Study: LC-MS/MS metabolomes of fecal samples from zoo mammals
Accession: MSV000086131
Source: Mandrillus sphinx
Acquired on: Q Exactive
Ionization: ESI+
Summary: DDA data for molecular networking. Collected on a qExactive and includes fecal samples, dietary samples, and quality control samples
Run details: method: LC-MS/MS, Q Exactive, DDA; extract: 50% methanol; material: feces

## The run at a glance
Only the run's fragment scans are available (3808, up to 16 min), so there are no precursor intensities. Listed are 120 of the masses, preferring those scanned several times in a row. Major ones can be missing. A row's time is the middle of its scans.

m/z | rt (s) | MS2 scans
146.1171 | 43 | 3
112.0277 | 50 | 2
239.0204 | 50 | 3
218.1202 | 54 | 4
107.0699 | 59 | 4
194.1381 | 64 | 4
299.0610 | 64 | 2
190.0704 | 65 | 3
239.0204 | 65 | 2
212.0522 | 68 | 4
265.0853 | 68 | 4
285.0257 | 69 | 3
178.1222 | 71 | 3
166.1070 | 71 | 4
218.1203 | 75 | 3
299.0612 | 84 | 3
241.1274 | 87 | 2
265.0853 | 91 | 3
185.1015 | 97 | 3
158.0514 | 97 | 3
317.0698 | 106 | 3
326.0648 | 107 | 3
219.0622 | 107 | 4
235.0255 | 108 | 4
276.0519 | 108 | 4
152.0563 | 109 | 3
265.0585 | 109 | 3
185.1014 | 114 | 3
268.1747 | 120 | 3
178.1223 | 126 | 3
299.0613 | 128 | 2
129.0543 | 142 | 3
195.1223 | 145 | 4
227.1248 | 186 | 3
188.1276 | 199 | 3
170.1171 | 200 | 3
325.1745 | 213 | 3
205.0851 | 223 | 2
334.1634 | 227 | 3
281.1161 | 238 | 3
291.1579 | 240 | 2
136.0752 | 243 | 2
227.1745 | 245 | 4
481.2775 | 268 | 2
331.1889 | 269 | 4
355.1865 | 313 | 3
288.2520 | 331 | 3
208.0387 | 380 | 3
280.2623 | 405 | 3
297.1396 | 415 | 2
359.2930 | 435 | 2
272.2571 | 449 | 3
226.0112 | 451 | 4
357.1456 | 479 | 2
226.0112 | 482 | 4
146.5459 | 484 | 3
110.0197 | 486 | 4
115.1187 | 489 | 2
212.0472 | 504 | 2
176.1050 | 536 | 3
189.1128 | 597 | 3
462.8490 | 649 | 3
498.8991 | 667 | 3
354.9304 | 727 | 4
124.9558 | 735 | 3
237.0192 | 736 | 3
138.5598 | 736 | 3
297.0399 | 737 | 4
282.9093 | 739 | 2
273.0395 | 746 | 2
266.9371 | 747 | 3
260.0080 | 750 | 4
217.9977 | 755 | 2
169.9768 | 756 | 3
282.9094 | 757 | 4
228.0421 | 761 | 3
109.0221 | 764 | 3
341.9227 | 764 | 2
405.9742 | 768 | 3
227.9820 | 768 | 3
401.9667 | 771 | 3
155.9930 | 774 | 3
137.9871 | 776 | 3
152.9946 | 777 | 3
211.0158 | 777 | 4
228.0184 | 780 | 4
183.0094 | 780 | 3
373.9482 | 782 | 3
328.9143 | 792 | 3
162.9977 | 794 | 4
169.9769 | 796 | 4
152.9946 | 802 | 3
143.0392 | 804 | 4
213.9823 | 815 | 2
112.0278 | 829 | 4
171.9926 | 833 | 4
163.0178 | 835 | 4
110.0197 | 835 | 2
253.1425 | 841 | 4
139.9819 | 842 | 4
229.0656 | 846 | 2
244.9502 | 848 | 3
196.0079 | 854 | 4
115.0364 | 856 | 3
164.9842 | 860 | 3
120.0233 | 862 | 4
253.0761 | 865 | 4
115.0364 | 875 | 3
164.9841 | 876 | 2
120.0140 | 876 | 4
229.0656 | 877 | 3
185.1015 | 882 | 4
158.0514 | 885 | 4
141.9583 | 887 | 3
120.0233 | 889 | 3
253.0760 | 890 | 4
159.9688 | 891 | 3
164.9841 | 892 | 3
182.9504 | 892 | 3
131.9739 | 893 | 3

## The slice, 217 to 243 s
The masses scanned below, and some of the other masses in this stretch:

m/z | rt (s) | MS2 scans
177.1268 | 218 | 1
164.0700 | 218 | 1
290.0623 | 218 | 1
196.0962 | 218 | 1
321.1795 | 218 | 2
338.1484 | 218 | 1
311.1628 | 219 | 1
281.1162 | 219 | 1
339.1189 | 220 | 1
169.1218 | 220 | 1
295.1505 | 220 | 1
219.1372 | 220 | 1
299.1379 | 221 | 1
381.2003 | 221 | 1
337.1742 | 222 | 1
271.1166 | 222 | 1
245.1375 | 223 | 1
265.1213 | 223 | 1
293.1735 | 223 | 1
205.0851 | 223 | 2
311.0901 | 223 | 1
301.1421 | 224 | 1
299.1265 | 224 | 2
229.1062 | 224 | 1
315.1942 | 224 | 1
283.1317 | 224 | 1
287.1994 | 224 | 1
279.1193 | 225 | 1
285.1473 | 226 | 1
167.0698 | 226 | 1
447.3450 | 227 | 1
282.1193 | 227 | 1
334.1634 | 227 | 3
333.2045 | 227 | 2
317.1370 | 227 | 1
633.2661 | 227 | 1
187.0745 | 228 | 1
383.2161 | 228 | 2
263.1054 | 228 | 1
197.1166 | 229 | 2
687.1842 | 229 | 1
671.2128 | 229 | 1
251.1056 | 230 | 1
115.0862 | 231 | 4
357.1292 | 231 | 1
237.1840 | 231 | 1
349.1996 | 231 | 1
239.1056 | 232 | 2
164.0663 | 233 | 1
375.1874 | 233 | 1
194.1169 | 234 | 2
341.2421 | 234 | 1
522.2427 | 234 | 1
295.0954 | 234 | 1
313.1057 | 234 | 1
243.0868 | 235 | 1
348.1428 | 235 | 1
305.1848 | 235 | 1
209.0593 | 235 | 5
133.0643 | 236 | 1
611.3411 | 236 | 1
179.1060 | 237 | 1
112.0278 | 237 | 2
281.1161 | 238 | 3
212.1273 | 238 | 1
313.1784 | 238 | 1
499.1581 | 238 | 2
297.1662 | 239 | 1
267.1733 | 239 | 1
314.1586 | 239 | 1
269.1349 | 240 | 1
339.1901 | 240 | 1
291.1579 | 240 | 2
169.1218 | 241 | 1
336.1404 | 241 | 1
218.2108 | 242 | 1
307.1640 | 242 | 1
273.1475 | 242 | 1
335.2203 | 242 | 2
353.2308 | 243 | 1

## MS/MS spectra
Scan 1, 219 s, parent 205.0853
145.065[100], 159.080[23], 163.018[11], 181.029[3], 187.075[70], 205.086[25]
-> Composition C12H13O3+; not identified further.
Peak formulas, by exact mass:
145.065 C10H9O+ (C2H4O2 lost)
159.080 C11H11O+ (CH2O2 lost)
187.075 C12H11O2+ (H2O lost)
205.086 C12H13O3+ (precursor)

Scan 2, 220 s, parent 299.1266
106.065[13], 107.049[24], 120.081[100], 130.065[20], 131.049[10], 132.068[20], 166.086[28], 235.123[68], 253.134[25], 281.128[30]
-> Low-mass fragments fit 166.086 C9H12NO2+, 130.065 C9H8N+, 120.081 C8H10N+, 107.049 C7H7O+, 106.065 C7H8N+. Possible markers: 130.065 (indole methylene), 120.081 (phenylalanine immonium).

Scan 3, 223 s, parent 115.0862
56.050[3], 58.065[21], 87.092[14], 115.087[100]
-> [M+H]+ of C5H10N2O; best candidate, uncertain: 1,3-Dimethyl-2-imidazolidinone, CN1CCN(C)C1=O.
Ranked candidates for C5H10N2O [M+H]+:
1,3-Dimethyl-2-imidazolidinone, CN1CCN(C)C1=O, p=0.68
1-methylpiperazin-2-one, CN1CCNCC1=O, p=0.07
none of these, p=0.25
Peak formulas, by exact mass:
56.050 C3H6N+ (C2H5NO lost)
58.065 C3H8N+ (C2H3NO lost)
87.092 C4H11N2+ (CO lost)
115.087 C5H11N2O+ (precursor)

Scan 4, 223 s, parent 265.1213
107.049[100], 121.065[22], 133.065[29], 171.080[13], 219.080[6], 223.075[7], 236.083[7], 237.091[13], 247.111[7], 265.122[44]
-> Composition C18H17O2+; not identified further.
Peak formulas, by exact mass:
107.049 C7H7O+
121.065 C8H9O+
133.065 C9H9O+
171.080 C12H11O+ (C6H6O lost)
219.080 C16H11O+ (C2H6O lost)
223.075 C15H11O2+ (C3H6 lost)
237.091 C16H13O2+ (C2H4 lost)
247.111 C18H15O+ (H2O lost)
265.122 C18H17O2+ (precursor)

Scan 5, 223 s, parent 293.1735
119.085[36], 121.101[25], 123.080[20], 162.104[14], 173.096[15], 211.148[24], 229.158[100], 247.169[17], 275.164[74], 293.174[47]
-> C17H25O4+; most likely C17H24O4 as [M+H]+. No structure assigned.
Ranked candidates for C17H24O4 [M+H]+:
CC1(C(=O)O)CCCC2(C)C3CCC(=O)C=C3C(O)CC12, p=0.11
CC1(C(=O)O)CCCC2(C)C1CCC1=CC(=O)CCC12O, p=0.06
none of these, p=0.83
Peak formulas, by exact mass:
119.085 C9H11+
121.101 C9H13+
123.080 C8H11O+
162.104 C11H14O+•
173.096 C12H13O+
211.148 C16H19+
229.158 C16H21O+ (CH2O2 + H2O lost)
247.169 C16H23O2+ (CH2O2 lost)
275.164 C17H23O3+ (H2O lost)
293.174 C17H25O4+ (precursor)

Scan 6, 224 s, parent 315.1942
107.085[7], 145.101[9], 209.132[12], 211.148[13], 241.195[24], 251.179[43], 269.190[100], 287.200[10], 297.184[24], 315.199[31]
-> Composition C20H27O3+; not identified further. Class: Prenol lipids.
Peak formulas, by exact mass:
107.085 C8H11+
145.101 C11H13+
209.132 C16H17+
211.148 C16H19+
241.195 C18H25+ (C2H2O3 lost)
251.179 C19H23+ (CH2O2 + H2O lost)
269.190 C19H25O+ (CH2O2 lost)
287.200 C19H27O2+ (CO lost)
297.184 C20H25O2+ (H2O lost)
315.199 C20H27O3+ (precursor)

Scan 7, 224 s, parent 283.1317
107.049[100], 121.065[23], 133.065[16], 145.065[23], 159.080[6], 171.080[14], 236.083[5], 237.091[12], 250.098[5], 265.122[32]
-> Level 3: related to the [M+H-H2O]+ ion of Enterodiol, OCC(Cc1cccc(O)c1)C(CO)Cc1cccc(O)c1, with -H2 (-2.0157 Da). That gives C18H19O3+. The scaffold is a hypothesis.
Peak formulas, by exact mass:
107.049 C7H7O+
121.065 C8H9O+
133.065 C9H9O+
145.065 C10H9O+
159.080 C11H11O+
171.080 C12H11O+
265.122 C18H17O2+ (H2O lost)

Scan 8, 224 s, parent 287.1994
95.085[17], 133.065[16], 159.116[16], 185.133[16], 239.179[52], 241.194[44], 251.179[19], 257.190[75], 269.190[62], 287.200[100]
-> Composition C19H27O2+; not identified further.
Peak formulas, by exact mass:
95.085 C7H11+
133.065 C9H9O+
159.116 C12H15+
185.133 C14H17+
239.179 C18H23+ (CH4O2 lost)
241.194 C18H25+ (CH2O2 lost)
251.179 C19H23+ (2 H2O lost)
257.190 C18H25O+ (CH2O lost)
269.190 C19H25O+ (H2O lost)
287.200 C19H27O2+ (precursor)

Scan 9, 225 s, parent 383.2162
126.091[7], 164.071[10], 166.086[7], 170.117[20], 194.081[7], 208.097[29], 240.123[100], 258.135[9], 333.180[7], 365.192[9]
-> Ion formula probably C19H31N2O6+.
Peak formulas, by exact mass:
126.091 C7H12NO+
164.071 C9H10NO2+
166.086 C9H12NO2+
170.117 C9H16NO2+
194.081 C10H12NO3+
208.097 C11H14NO3+
240.123 C12H18NO4+
333.180 C18H25N2O4+

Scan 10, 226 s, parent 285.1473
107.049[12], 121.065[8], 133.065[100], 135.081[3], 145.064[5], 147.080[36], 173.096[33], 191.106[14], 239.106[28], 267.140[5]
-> Composition C18H21O3+; not identified further.
Peak formulas, by exact mass:
107.049 C7H7O+
121.065 C8H9O+
133.065 C9H9O+
145.064 C10H9O+
147.080 C10H11O+
173.096 C12H13O+
191.106 C12H15O2+ (C6H6O lost)
239.106 C16H15O2+ (C2H6O lost)

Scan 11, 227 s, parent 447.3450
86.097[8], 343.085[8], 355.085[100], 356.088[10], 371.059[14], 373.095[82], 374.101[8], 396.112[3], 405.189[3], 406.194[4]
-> Ion formula probably C28H47O4+. This scan alone may not settle the call. Some main peaks are unassigned, so the spectrum may be mixed.

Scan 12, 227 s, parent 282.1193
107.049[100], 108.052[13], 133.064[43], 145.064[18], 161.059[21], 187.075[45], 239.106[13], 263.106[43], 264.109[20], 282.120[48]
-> Ion formula probably C18H17O3+. The selected precursor is its M+1 isotope peak.

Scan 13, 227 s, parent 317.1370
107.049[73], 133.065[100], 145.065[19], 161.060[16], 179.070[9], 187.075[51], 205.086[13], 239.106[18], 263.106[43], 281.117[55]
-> Composition C18H21O5+; not identified further.
Peak formulas, by exact mass:
107.049 C7H7O+
133.065 C9H9O+
145.065 C10H9O+
161.060 C10H9O2+
179.070 C10H11O3+
187.075 C12H11O2+
205.086 C12H13O3+
239.106 C16H15O2+ (C2H6O3 lost)
263.106 C18H15O2+ (3 H2O lost)
281.117 C18H17O3+ (2 H2O lost)

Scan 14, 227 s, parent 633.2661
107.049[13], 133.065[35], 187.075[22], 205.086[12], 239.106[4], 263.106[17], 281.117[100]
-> Candidate ion formulas, none certain: C36H41O10+ 0.50. The first would be C36H40O10 as [M+H]+. Assuming C36H41O10+: assigned product ions: 281.117 C18H17O3+, 263.106 C18H15O2+, 239.106 C16H15O2+, 205.086 C12H13O3+, 187.075 C12H11O2+, 133.065 C9H9O+, 107.049 C7H7O+.

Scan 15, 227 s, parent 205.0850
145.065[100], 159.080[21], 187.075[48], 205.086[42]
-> Composition C12H13O3+; not identified further.
Ranked candidates for C12H12O3 [M+H]+:
3-(3-oxo-1,2-dihydroinden-5-yl)propanoic acid, O=C(O)CCc1ccc2c(c1)C(=O)CC2, p=0.04
2-(6-methyl-3-oxo-1,2-dihydroinden-1-yl)acetic acid, Cc1ccc2c(c1)C(CC(=O)O)CC2=O, p=0.04
2-(5-methyl-3-oxo-1,2-dihydroinden-1-yl)acetic acid, Cc1ccc2c(c1)C(=O)CC2CC(=O)O, p=0.03
none of these, p=0.89
Peak formulas, by exact mass:
145.065 C10H9O+ (C2H4O2 lost)
159.080 C11H11O+ (CH2O2 lost)
187.075 C12H11O2+ (H2O lost)
205.086 C12H13O3+ (precursor)

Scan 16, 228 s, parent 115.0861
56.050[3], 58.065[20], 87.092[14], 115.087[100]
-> [M+H]+ of C5H10N2O; best candidate, uncertain: 1,3-Dimethyl-2-imidazolidinone, CN1CCN(C)C1=O.
Ranked candidates for C5H10N2O [M+H]+:
1,3-Dimethyl-2-imidazolidinone, CN1CCN(C)C1=O, p=0.68
1-methylpiperazin-2-one, CN1CCNCC1=O, p=0.07
none of these, p=0.25
Peak formulas, by exact mass:
56.050 C3H6N+ (C2H5NO lost)
58.065 C3H8N+ (C2H3NO lost)
87.092 C4H11N2+ (CO lost)
115.087 C5H11N2O+ (precursor)

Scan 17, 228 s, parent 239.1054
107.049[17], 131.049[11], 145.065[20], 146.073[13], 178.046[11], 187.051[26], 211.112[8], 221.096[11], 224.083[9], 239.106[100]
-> Composition C16H15O2+; not identified further.
Peak formulas, by exact mass:
107.049 C7H7O+
131.049 C9H7O+
145.065 C10H9O+ (C6H6O lost)
146.073 C10H10O+•
211.112 C15H15O+ (CO lost)
221.096 C16H13O+ (H2O lost)
224.083 C15H12O2+•
239.106 C16H15O2+ (precursor)

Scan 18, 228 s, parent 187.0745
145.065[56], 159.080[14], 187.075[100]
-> Composition C12H11O2+; not identified further.
Peak formulas, by exact mass:
145.065 C10H9O+ (C2H2O lost)
159.080 C11H11O+ (CO lost)
187.075 C12H11O2+ (precursor)

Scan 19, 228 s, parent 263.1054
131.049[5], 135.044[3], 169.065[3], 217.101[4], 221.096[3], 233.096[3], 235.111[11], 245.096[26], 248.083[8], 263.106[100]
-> Composition C18H15O2+; not identified further.
Peak formulas, by exact mass:
131.049 C9H7O+
135.044 C8H7O2+
169.065 C12H9O+ (C6H6O lost)
217.101 C17H13+ (CH2O2 lost)
221.096 C16H13O+ (C2H2O lost)
233.096 C17H13O+ (CH2O lost)
235.111 C17H15O+ (CO lost)
245.096 C18H13O+ (H2O lost)
248.083 C17H12O2+•
263.106 C18H15O2+ (precursor)

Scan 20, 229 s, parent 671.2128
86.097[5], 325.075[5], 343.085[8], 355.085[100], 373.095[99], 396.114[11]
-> No annotation.

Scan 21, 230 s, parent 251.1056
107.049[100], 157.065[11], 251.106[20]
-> Composition C17H15O2+; not identified further.
Peak formulas, by exact mass:
107.049 C7H7O+
157.065 C11H9O+ (C6H6O lost)
251.106 C17H15O2+ (precursor)

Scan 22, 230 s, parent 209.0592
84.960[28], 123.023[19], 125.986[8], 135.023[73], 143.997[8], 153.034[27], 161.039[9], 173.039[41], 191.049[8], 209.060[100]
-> Precursor loses H2O to 191.049, 2 H2O to 173.039.

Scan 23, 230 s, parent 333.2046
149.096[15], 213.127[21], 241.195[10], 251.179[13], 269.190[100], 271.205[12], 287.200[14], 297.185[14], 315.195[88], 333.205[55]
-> C20H29O4+; most likely C20H28O4 as [M+H]+. No structure assigned.
Ranked candidates for C20H28O4 [M+H]+:
sphaeropsidin C, C=CC1(C)C=C2C(=O)CC3C(C)(C)CCCC3(C(=O)O)C2(O)CC1, p=0.32
CC(C)(O)c1ccc2c(c1)C(O)CC1C(C)(C(=O)O)CCCC21C, p=0.18
C=CC1(C)CCC2=C(C(=O)CC3C(C)(C(=O)O)CCCC23C)C1O, p=0.08
C=CC1(C)C=C2C(=O)CC3C(C)(C(=O)O)CCCC3(C)C2(O)CC1 (in silico), p=0.03
none of these, p=0.39
Peak formulas, by exact mass:
149.096 C10H13O+
213.127 C15H17O+
241.195 C18H25+ (C2H4O4 lost)
251.179 C19H23+
269.190 C19H25O+ (CH2O2 + H2O lost)
271.205 C19H27O+ (CH2O3 lost)
287.200 C19H27O2+ (CH2O2 lost)
297.185 C20H25O2+ (2 H2O lost)
315.195 C20H27O3+ (H2O lost)
333.205 C20H29O4+ (precursor)

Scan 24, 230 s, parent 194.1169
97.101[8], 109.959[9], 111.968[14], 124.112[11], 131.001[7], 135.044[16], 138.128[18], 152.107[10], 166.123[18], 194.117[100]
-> Composition C11H16NO2+; not identified further.
Peak formulas, by exact mass:
97.101 C7H13+ (C4H3NO2 lost)
124.112 C8H14N+ (C3H2O2 lost)
135.044 C8H7O2+ (C3H9N lost)
138.128 C9H16N+ (C2O2 lost)
152.107 C9H14NO+ (C2H2O lost)
166.123 C10H16NO+ (CO lost)
194.117 C11H16NO2+ (precursor)

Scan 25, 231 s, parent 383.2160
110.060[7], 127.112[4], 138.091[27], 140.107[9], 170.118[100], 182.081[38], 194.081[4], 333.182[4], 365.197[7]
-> C19H31N2O6+; most likely C19H30N2O6 as [M+H]+. No structure assigned.
Peak formulas, by exact mass:
110.060 C6H8NO+
138.091 C8H12NO+
140.107 C8H14NO+
170.118 C9H16NO2+
182.081 C9H12NO3+

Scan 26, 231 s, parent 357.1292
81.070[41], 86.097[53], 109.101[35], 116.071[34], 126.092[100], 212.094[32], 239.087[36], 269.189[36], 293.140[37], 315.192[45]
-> Low-mass fragments fit 126.092 C7H12NO+, 116.071 C5H10NO2+, 109.101 C8H13+, 86.097 C5H12N+, 81.070 C6H9+. Possible markers: 86.097 (leucine or isoleucine immonium).

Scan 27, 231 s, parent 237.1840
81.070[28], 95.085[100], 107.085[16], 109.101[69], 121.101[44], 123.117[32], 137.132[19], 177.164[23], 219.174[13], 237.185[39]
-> C15H25O2+; most likely C15H24O2 as [M+H]+. No structure assigned.
Peak formulas, by exact mass:
81.070 C6H9+
95.085 C7H11+
107.085 C8H11+
109.101 C8H13+
121.101 C9H13+
123.117 C9H15+
137.132 C10H17+
177.164 C13H21+ (C2H4O2 lost)
219.174 C15H23O+ (H2O lost)
237.185 C15H25O2+ (precursor)

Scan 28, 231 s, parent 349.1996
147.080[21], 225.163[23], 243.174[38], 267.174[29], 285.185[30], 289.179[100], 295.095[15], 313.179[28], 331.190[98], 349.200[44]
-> Composition C20H29O5+; not identified further.
Peak formulas, by exact mass:
147.080 C10H11O+
225.163 C17H21+
243.174 C17H23O+
267.174 C19H23O+
285.185 C19H25O2+ (CH2O2 + H2O lost)
289.179 C18H25O3+ (C2H4O2 lost)
313.179 C20H25O3+ (2 H2O lost)
331.190 C20H27O4+ (H2O lost)
349.200 C20H29O5+ (precursor)

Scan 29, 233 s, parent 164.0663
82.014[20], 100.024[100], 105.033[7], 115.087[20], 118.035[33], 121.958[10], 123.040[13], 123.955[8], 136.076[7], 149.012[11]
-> Unassigned.

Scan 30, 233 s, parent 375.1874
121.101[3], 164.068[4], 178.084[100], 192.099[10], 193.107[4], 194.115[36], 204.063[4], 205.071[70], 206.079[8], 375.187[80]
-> Ion formula probably C18H28N2NaO5+.
Peak formulas, by exact mass:
178.084 C8H13NNaO2+
192.099 C9H15NNaO2+
193.107 C8H17O5+
194.115 C9H17NNaO2+
204.063 C9H11NNaO3+
205.071 C9H12NNaO3+•
206.079 C9H13NNaO3+
375.187 C18H28N2NaO5+ (precursor)

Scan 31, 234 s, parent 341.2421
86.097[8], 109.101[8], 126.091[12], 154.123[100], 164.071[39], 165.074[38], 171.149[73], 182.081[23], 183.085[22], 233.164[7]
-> Ion formula probably C18H33N2O4+.
Peak formulas, by exact mass:
86.097 C5H12N+
109.101 C8H13+
126.091 C7H12NO+
154.123 C9H16NO+
164.071 C9H10NO2+
171.149 C9H19N2O+
182.081 C9H12NO3+

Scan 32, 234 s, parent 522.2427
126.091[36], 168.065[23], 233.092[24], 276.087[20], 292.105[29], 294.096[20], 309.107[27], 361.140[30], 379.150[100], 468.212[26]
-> Ion formula probably C25H36N3O9+. Another ion of the same compound would help confirm this.
Peak formulas, by exact mass:
126.091 C7H12NO+
168.065 C8H10NO3+
233.092 C12H13N2O3+
276.087 C14H14NO5+
292.105 C14H16N2O5+•
309.107 C14H17N2O6+
361.140 C18H21N2O6+
379.150 C18H23N2O7+
468.212 C25H30N3O6+ (3 H2O lost)

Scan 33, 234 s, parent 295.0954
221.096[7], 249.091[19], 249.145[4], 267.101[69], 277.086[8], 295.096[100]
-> Composition C18H15O4+; not identified further.
Peak formulas, by exact mass:
221.096 C16H13O+ (C2H2O3 lost)
249.091 C17H13O2+ (CH2O2 lost)
267.101 C17H15O3+ (CO lost)
277.086 C18H13O3+ (H2O lost)
295.096 C18H15O4+ (precursor)

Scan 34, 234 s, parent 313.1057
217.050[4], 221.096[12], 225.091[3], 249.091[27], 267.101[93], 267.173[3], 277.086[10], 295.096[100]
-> Composition C18H17O5+; not identified further.
Peak formulas, by exact mass:
217.050 C12H9O4+ (C6H8O lost)
221.096 C16H13O+ (C2H4O4 lost)
249.091 C17H13O2+ (CH2O2 + H2O lost)
267.101 C17H15O3+ (CH2O2 lost)
277.086 C18H13O3+ (2 H2O lost)
295.096 C18H15O4+ (H2O lost)

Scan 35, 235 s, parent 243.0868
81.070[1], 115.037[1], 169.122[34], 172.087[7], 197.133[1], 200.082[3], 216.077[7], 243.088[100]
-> Composition C12H11N4O2+; not identified further.

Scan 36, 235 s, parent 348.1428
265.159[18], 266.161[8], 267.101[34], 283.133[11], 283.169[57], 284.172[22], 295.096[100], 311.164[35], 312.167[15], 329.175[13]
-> Ion formula probably C18H22NO6+. Some main peaks are unassigned, so the spectrum may be mixed.

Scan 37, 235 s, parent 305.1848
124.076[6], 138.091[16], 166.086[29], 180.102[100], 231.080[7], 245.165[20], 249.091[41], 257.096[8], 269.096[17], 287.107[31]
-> Composition C17H25N2O3+; not identified further. This scan alone may not settle the call.
Peak formulas, by exact mass:
124.076 C7H10NO+
138.091 C8H12NO+
166.086 C9H12NO2+
180.102 C10H14NO2+
245.165 C15H21N2O+ (C2H4O2 lost)

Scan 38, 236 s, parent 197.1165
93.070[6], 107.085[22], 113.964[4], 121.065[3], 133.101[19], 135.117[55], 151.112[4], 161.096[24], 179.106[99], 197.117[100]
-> [M+H]+ of Loliolide (C11H16O3); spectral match. CC1(C)CC(O)CC2(C)OC(=O)C=C12 No standard was run, so an isomer is possible.
Peak formulas, by exact mass:
93.070 C7H9+
107.085 C8H11+ (C3H6O3 lost)
121.065 C8H9O+ (C3H8O2 lost)
133.101 C10H13+ (CH2O2 + H2O lost)
135.117 C10H15+ (CH2O3 lost)
151.112 C10H15O+ (CH2O2 lost)
161.096 C11H13O+ (2 H2O lost)
179.106 C11H15O2+ (H2O lost)
197.117 C11H17O3+ (precursor)

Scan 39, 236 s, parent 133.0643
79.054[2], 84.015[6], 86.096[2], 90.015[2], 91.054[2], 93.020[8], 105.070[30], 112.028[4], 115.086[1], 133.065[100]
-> Composition C9H9O+; not identified further. Possibly formed in the source.
Peak formulas, by exact mass:
79.054 C6H7+ (C3H2O lost)
91.054 C7H7+ (C2H2O lost)
105.070 C8H9+ (CO lost)
133.065 C9H9O+ (precursor)

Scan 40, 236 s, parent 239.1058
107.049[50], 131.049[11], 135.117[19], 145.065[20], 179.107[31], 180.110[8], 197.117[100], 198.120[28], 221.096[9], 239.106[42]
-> Composition C16H15O2+; not identified further.

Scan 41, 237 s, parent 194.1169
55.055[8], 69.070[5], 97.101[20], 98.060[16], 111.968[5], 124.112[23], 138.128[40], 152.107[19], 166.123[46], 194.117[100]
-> Composition C11H16NO2+; not identified further.
Peak formulas, by exact mass:
55.055 C4H7+
69.070 C5H9+
97.101 C7H13+ (C4H3NO2 lost)
98.060 C5H8NO+ (C6H8O lost)
124.112 C8H14N+ (C3H2O2 lost)
138.128 C9H16N+ (C2O2 lost)
152.107 C9H14NO+ (C2H2O lost)
166.123 C10H16NO+ (CO lost)
194.117 C11H16NO2+ (precursor)

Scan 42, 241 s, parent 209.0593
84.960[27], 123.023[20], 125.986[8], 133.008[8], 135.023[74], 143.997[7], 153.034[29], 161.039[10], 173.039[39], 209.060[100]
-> Composition C14H9O2+; not identified further. Possibly formed in the source.

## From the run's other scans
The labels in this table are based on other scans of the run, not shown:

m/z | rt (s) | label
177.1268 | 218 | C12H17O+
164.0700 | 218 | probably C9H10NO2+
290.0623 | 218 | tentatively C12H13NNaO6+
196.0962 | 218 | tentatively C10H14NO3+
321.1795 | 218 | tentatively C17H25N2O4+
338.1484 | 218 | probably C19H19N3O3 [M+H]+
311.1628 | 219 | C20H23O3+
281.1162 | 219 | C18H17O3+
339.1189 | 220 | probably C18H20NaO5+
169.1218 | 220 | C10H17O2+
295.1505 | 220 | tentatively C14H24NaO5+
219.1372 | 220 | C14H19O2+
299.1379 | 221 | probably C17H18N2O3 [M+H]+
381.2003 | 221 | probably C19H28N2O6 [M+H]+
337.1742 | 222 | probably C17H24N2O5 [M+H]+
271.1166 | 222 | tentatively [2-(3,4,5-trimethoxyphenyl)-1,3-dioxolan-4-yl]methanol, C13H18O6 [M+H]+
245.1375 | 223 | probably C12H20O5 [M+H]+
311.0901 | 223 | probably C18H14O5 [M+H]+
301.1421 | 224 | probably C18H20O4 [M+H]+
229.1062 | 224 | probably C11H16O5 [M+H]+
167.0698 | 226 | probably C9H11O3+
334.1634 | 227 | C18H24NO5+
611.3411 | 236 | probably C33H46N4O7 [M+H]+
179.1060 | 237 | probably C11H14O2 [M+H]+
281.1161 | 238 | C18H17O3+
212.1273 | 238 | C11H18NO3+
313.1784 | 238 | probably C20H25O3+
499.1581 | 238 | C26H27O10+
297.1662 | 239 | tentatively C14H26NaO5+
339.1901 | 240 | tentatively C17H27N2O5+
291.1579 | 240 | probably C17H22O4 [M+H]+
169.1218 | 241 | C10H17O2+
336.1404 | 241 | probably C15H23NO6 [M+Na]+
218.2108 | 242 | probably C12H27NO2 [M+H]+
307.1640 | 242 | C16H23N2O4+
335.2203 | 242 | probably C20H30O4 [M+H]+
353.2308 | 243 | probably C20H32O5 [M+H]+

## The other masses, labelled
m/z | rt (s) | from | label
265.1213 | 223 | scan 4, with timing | probably [M+H-2H2O]+ of the molecule that gives 301.1421 (C18H20O4)
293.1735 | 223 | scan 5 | probably C17H24O4 [M+H]+
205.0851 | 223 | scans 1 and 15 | C12H13O3+
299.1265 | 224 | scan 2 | unknown
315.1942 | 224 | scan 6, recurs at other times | C20H27O3+ (perhaps background, or a peak's tail)
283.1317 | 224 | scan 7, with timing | probably [M+H-H2O]+ of the molecule that gives 301.1421 (C18H20O4)
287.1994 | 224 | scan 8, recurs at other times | C19H27O2+ (perhaps background, or a peak's tail)
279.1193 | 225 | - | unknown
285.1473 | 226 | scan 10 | C18H21O3+
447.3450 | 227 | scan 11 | tentatively C28H47O4+ (the spectrum may be mixed)
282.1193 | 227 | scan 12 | perhaps an isotope peak of C18H17O3+
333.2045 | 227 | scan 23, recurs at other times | probably C20H28O4 [M+H]+ (perhaps background, or a peak's tail)
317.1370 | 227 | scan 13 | C18H21O5+
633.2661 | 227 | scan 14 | unknown
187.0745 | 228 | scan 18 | C12H11O2+
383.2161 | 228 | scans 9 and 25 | probably C19H30N2O6 [M+H]+
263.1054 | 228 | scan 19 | C18H15O2+
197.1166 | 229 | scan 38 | putatively Loliolide, C11H16O3 [M+H]+
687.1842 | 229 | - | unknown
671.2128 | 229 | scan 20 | unknown
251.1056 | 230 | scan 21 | C17H15O2+
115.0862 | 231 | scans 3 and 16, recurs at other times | tentatively 1,3-Dimethyl-2-imidazolidinone, C5H10N2O [M+H]+ (perhaps background, or a peak's tail)
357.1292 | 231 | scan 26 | unknown
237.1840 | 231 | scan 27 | probably C15H24O2 [M+H]+
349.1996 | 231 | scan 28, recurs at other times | C20H29O5+ (perhaps background, or a peak's tail)
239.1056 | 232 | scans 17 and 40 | C16H15O2+
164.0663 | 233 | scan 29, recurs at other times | unknown (perhaps background, or a peak's tail)
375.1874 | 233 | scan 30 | tentatively C18H28N2NaO5+
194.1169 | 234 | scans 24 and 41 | C11H16NO2+
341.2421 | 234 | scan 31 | tentatively C18H33N2O4+
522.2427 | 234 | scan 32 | tentatively C25H36N3O9+
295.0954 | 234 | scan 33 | C18H15O4+
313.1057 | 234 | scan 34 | C18H17O5+
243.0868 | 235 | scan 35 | probably C12H11N4O2+
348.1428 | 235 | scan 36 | tentatively C18H22NO6+ (the spectrum may be mixed)
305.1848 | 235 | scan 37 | probably C17H25N2O3+
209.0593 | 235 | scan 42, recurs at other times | probably C14H9O2+ (perhaps background, or a peak's tail)
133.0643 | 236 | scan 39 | C9H9O+
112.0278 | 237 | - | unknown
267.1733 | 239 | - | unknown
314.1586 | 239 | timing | probably [M+H]+ of the molecule that gives 336.1404 (C15H23NO6)
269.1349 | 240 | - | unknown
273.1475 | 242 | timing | probably [M+H-H2O]+ of the molecule that gives 291.1579 (C17H22O4)

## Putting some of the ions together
- At 224 s, 3 masses probably come from one molecule, C18H20O4: 301.1421 [M+H]+, 283.1317 [M+H-H2O]+ and 265.1213 [M+H-2H2O]+.
- At 240 s, 2 masses probably come from one molecule, C17H22O4: 291.1579 [M+H]+ and 273.1475 [M+H-H2O]+.
- At 241 s, 2 masses probably come from one molecule, C15H23NO6: 336.1404 [M+Na]+ and 314.1586 [M+H]+.